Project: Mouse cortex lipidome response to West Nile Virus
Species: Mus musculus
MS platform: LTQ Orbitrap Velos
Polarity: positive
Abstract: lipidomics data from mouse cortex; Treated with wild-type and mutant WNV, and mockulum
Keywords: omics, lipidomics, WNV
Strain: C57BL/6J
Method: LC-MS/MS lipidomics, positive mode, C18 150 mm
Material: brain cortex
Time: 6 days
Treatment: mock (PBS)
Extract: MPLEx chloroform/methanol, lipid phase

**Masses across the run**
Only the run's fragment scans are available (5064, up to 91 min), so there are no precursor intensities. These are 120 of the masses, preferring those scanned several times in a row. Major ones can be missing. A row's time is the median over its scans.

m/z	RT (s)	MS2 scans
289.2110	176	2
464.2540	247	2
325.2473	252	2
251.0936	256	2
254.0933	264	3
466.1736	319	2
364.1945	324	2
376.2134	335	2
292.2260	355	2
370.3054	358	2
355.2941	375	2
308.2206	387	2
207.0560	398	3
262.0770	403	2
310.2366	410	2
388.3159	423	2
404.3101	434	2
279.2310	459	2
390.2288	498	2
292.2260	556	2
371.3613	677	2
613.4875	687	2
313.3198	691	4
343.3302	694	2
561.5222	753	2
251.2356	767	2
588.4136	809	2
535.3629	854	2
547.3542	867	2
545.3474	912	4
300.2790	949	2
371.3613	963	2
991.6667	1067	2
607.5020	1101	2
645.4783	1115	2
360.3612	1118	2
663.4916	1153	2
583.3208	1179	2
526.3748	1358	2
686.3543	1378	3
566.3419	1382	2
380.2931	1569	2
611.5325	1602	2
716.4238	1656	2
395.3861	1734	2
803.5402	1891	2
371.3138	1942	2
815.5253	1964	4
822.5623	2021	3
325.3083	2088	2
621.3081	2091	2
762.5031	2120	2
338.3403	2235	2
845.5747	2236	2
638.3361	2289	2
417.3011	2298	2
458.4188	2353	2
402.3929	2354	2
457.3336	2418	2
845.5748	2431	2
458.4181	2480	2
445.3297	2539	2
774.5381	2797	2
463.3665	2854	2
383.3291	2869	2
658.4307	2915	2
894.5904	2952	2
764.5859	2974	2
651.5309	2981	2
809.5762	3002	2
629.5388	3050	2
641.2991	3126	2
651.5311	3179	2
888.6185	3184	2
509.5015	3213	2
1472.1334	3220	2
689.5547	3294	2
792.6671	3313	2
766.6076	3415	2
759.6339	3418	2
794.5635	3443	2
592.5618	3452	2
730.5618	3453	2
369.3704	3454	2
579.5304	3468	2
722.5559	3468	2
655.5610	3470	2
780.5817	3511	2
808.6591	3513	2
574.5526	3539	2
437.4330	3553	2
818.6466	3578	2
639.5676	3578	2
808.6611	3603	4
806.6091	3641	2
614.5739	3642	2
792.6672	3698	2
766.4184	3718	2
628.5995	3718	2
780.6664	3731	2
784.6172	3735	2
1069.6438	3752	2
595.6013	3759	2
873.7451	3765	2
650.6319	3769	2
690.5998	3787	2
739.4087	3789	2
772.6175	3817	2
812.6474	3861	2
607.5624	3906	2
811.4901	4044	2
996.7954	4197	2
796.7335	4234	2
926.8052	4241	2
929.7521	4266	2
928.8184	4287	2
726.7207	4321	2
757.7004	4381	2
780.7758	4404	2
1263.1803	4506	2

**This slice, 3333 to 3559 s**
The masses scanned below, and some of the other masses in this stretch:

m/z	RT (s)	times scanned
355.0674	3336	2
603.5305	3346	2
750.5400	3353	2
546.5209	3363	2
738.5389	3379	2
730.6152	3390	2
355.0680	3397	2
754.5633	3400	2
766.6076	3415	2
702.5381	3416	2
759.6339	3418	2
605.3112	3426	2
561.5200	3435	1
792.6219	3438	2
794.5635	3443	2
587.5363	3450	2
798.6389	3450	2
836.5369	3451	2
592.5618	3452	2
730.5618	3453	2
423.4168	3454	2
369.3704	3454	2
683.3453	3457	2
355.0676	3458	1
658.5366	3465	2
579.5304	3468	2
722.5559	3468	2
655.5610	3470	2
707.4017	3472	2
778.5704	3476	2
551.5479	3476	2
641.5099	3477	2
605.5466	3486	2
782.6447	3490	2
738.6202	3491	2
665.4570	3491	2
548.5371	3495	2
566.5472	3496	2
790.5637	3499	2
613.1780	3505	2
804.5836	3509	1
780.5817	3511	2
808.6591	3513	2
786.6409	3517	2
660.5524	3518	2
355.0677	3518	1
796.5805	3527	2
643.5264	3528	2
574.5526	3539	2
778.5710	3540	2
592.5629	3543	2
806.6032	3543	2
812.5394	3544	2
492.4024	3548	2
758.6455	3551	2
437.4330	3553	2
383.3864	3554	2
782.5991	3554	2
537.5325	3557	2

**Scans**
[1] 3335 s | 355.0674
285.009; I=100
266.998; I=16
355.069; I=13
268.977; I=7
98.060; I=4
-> Reads as siloxane background ion. Confidence 0.95.

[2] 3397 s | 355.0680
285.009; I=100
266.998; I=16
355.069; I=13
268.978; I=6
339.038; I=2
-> Reads as siloxane background ion. Confidence 0.95.

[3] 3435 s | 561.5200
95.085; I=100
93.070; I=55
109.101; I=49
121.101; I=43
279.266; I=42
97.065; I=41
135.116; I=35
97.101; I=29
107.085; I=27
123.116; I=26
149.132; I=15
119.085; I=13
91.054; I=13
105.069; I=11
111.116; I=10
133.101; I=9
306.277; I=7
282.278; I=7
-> Likely formula C37H68O3 ([M+H]+, ion C37H69O3+). Confidence 0.79.
Peaks: 91.054: C7H7+; 93.070: C7H9+; 95.085: C7H11+; 97.065: C6H9O+; 97.101: C7H13+; 105.069: C8H9+; 107.085: C8H11+; 109.101: C8H13+; 111.116: C8H15+; 119.085: C9H11+; 121.101: C9H13+; 123.116: C9H15+; 133.101: C10H13+; 135.116: C10H15+; 149.132: C11H17+; 279.266: C19H35O+

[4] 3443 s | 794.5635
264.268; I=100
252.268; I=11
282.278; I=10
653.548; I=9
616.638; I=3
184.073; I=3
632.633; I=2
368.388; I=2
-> Likely the lipid PE 40:5 (C45H80NO8P, [M+H]+). Confidence 0.74.
Peaks: 252.268: C17H34N+; 264.268: C18H34N+; 282.278: C18H36NO+; 653.548: C43H73O4+ (loss of C2H8NO4P)

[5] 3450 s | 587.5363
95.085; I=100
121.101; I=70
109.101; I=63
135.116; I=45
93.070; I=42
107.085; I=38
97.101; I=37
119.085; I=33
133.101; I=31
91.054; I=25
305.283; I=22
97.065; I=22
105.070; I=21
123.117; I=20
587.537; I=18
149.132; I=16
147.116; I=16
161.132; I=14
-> Ion formula probably C39H71O3+. Confidence 0.71.
Peaks: 91.054: C7H7+; 93.070: C7H9+; 95.085: C7H11+; 97.065: C6H9O+; 97.101: C7H13+; 105.070: C8H9+; 107.085: C8H11+; 109.101: C8H13+; 119.085: C9H11+; 121.101: C9H13+; 123.117: C9H15+; 133.101: C10H13+; 135.116: C10H15+; 147.116: C11H15+; 149.132: C11H17+; 161.132: C12H17+; 305.283: C21H37O+; 587.537: C39H71O3+ precursor

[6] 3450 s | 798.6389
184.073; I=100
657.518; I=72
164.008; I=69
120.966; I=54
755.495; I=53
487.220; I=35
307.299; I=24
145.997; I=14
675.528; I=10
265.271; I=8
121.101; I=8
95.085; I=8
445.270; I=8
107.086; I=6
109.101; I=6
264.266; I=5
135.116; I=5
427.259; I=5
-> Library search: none. No confident formula. Fragments with one fitting formula: 135.116 C10H15+, 121.101 C9H13+, 109.101 C8H13+, 107.086 C8H11+, 95.085 C7H11+.

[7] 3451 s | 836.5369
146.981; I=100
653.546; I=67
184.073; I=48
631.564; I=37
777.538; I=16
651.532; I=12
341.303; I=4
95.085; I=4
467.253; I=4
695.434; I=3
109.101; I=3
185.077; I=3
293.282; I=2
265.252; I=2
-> Ion formula probably C46H79NO10P+.

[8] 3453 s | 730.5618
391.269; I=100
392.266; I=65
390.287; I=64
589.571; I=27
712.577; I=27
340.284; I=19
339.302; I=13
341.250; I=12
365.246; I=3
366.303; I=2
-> Ion formula probably C41H79NO7P+. What was isolated is the M+2 isotope of that ion. Confidence 0.56.

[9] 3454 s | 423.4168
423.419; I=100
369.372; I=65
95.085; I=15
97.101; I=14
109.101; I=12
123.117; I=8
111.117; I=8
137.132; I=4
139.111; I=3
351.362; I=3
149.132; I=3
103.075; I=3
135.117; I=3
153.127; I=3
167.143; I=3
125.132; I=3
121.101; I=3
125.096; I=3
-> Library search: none. Candidate ion formulas, none certain: C28H55O2+, score 0.86. Assuming C28H55O2+: assigned product ions: 369.372 C24H49O2+, 351.362 C24H47O+, 167.143 C11H19O+, 153.127 C10H17O+, 149.132 C11H17+, 139.111 C9H15O+, 137.132 C10H17+, 135.117 C10H15+, 125.132 C9H17+, 125.096 C8H13O+, 123.117 C9H15+, 121.101 C9H13+, 111.117 C8H15+, 109.101 C8H13+, 103.075 C5H11O2+, 97.101 C7H13+, 95.085 C7H11+.

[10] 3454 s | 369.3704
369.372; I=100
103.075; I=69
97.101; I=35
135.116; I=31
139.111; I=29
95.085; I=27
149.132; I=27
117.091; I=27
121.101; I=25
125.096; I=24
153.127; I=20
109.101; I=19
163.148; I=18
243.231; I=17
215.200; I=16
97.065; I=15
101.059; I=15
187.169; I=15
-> Ion formula probably C24H49O2+. Confidence 0.89. Likely class: Fatty Acyls.
Peaks: 95.085: C7H11+; 97.065: C6H9O+; 97.101: C7H13+; 101.059: C5H9O2+; 103.075: C5H11O2+; 109.101: C8H13+; 117.091: C6H13O2+; 121.101: C9H13+; 125.096: C8H13O+; 135.116: C10H15+; 139.111: C9H15O+; 149.132: C11H17+; 153.127: C10H17O+; 163.148: C12H19+; 187.169: C11H23O2+ (loss of C13H26); 215.200: C13H27O2+ (loss of C11H22); 243.231: C15H31O2+ (loss of C9H18); 369.372: C24H49O2+ precursor

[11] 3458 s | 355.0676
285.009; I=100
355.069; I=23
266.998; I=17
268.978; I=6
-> Reads as siloxane background ion. Confidence 0.95.

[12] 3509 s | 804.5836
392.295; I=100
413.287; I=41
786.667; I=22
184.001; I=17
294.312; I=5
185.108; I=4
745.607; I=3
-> Ion formula probably C47H83NO7P+. This scan alone may not settle the call. Confidence 0.61.
Peaks: 184.001: C3H7NO6P+; 392.295: C27H38NO+

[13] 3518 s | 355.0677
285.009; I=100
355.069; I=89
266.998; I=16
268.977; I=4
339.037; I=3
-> Reads as siloxane background ion. Confidence 0.95.

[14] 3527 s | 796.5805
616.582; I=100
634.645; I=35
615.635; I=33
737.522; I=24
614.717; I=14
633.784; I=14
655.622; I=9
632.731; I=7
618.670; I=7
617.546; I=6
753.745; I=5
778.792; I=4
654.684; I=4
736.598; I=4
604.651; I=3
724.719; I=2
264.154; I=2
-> Ion formula probably C45H83NO8P+.

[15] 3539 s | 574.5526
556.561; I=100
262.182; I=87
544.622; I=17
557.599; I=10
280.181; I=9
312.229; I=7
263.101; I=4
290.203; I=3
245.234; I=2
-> Ion formula probably C38H72NO2+. This scan alone may not settle the call. Some main peaks are unassigned, so the spectrum may be mixed.

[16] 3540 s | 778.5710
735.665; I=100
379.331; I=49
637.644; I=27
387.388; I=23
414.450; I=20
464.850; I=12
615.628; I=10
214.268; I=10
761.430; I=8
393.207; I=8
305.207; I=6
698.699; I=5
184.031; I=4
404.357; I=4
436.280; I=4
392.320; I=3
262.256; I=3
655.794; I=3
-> Ion formula probably C45H81NO7P+.

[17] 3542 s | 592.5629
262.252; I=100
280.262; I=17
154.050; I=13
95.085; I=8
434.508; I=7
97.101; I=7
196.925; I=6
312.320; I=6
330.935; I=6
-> Tentatively the lipid Cer 38:2;O2 (C38H73NO3, [M+H]+). Confidence 0.68.
Peaks: 95.085: C7H11+; 97.101: C7H13+; 262.252: C18H32N+; 280.262: C18H34NO+

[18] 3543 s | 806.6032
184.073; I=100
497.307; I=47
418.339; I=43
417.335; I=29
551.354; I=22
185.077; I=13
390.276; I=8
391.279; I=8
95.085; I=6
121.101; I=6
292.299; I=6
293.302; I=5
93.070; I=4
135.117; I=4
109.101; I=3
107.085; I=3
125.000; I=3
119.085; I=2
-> Ion formula probably C47H85NO7P+. Confidence 0.89. Likely class: Glycerophospholipids. This scan alone may not settle the call.
Peaks: 93.070: C7H9+; 95.085: C7H11+; 121.101: C9H13+; 184.073: C5H15NO4P+; 292.299: C20H38N+; 390.276: C20H41NO4P+; 417.335: C27H45O3+

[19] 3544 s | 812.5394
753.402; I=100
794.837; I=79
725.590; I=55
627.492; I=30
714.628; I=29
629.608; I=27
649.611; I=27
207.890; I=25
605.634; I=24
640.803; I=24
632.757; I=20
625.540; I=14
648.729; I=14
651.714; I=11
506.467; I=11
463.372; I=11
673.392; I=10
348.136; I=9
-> Ion formula probably C44H79NO10P+.

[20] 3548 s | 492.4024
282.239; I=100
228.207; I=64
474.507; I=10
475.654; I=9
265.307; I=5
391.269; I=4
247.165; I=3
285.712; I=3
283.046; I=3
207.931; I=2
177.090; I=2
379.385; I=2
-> Ion formula probably C30H54NO4+. This scan alone may not settle the call. Some main peaks are unassigned, so the spectrum may be mixed.

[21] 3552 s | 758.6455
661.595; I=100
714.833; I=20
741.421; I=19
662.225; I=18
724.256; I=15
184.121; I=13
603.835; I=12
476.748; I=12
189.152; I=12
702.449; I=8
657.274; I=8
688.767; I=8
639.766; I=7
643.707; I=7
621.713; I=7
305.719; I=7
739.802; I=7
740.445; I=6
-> Likely formula C44H87NO8 ([M+H]+, ion C44H88NO8+). Confidence 0.92. Likely class: Sphingolipids. This scan alone may not settle the call.
Peaks: 189.152: C13H19N+•; 661.595: C39H81O7+ (loss of C5H7NO)

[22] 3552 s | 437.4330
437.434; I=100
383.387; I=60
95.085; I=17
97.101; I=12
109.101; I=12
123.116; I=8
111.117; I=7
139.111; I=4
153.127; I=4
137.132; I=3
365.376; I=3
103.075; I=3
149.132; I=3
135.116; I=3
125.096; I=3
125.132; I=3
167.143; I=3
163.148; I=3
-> Ion formula probably C29H57O2+. This ion alone may not settle the call. Confidence 0.58.
Peaks: 95.085: C7H11+; 97.101: C7H13+; 103.075: C5H11O2+; 109.101: C8H13+; 111.117: C8H15+; 123.116: C9H15+; 125.096: C8H13O+; 125.132: C9H17+; 135.116: C10H15+; 137.132: C10H17+; 139.111: C9H15O+; 149.132: C11H17+; 153.127: C10H17O+; 163.148: C12H19+; 167.143: C11H19O+; 365.376: C25H49O+ (loss of C4H8O); 383.387: C25H51O2+ (loss of C4H6); 437.434: C29H57O2+ precursor

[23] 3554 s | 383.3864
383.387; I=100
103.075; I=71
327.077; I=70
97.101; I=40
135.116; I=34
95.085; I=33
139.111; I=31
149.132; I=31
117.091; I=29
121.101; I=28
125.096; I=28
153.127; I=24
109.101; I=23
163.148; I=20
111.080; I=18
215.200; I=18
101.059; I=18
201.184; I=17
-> Likely formula C25H50O2 ([M+H]+, ion C25H51O2+). Confidence 0.87. Likely class: Fatty Acyls.
Ranked candidates for C25H50O2 [M+H]+: Methyl tetracosanoate, CCCCCCCCCCCCCCCCCCCCCCCC(=O)OC, p=0.38; not listed, p=0.62
Peaks: 95.085: C7H11+; 97.101: C7H13+; 101.059: C5H9O2+; 103.075: C5H11O2+; 109.101: C8H13+; 111.080: C7H11O+; 117.091: C6H13O2+; 121.101: C9H13+; 125.096: C8H13O+; 135.116: C10H15+; 139.111: C9H15O+; 149.132: C11H17+; 153.127: C10H17O+; 163.148: C12H19+; 201.184: C12H25O2+ (loss of C13H26); 215.200: C13H27O2+ (loss of C12H24); 383.387: C25H51O2+ precursor

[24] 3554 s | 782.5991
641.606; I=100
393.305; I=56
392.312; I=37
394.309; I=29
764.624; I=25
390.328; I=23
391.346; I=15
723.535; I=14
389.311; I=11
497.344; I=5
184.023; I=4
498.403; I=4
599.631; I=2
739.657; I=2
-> Ion formula probably C45H85NO7P+. This scan alone may not settle the call.

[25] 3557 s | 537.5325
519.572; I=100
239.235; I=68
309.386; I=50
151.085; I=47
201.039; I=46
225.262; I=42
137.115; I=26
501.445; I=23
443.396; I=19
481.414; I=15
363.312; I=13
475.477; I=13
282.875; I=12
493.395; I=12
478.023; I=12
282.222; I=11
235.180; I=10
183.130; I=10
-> Ion formula probably C34H69N2O2+. This scan alone may not settle the call.

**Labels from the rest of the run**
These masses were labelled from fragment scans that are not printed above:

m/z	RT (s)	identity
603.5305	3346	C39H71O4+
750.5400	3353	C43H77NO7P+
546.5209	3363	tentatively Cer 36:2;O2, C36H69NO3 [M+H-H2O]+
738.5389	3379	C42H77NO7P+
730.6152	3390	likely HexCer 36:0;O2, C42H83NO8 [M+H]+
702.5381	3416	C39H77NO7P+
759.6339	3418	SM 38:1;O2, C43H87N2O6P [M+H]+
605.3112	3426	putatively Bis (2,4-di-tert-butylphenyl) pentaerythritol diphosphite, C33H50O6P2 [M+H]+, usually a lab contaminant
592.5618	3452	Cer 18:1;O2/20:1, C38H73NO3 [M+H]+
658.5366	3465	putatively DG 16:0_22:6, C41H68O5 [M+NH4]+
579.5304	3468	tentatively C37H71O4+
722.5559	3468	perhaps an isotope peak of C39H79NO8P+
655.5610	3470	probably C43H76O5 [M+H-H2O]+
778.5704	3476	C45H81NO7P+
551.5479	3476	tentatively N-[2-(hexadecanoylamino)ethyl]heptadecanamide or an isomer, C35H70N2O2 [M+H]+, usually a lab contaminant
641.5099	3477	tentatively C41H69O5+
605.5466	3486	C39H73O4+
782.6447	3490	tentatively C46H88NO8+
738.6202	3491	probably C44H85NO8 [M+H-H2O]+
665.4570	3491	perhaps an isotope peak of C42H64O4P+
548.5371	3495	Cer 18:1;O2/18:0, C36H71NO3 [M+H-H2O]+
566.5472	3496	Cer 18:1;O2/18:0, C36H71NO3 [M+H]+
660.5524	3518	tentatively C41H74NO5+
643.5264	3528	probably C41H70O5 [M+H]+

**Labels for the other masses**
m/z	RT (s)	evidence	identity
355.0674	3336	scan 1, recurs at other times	probably a siloxane background ion (perhaps background, or a peak's tail)
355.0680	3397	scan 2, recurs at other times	probably a siloxane background ion (perhaps background, or a peak's tail)
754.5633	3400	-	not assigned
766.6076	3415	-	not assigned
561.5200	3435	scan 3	probably C37H68O3 [M+H]+
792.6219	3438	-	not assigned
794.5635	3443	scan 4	likely PE 40:5, C45H80NO8P [M+H]+
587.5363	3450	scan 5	tentatively C39H71O3+
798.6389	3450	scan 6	not assigned
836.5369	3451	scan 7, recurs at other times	tentatively C46H79NO10P+ (perhaps background, or a peak's tail)
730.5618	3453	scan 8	perhaps an isotope peak of C41H79NO7P+
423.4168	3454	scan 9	not assigned
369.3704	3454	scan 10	tentatively C24H49O2+
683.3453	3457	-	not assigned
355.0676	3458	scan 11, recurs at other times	probably a siloxane background ion (perhaps background, or a peak's tail)
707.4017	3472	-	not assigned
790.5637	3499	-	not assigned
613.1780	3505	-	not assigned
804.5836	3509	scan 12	tentatively C47H83NO7P+
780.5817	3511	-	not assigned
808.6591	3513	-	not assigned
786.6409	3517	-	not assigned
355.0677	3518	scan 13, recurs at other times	probably a siloxane background ion (perhaps background, or a peak's tail)
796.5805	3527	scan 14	tentatively C45H83NO8P+
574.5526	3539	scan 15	tentatively C38H72NO2+ (the spectrum may be mixed)
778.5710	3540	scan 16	tentatively C45H81NO7P+
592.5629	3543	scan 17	tentatively Cer 38:2;O2, C38H73NO3 [M+H]+
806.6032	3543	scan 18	tentatively C47H85NO7P+
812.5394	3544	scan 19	tentatively C44H79NO10P+
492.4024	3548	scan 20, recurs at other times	tentatively C30H54NO4+ (the spectrum may be mixed) (perhaps background, or a peak's tail)
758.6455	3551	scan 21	probably C44H87NO8 [M+H]+
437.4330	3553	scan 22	tentatively C29H57O2+
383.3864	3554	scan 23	probably C25H50O2 [M+H]+
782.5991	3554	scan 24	tentatively C45H85NO7P+
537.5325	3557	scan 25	tentatively C34H69N2O2+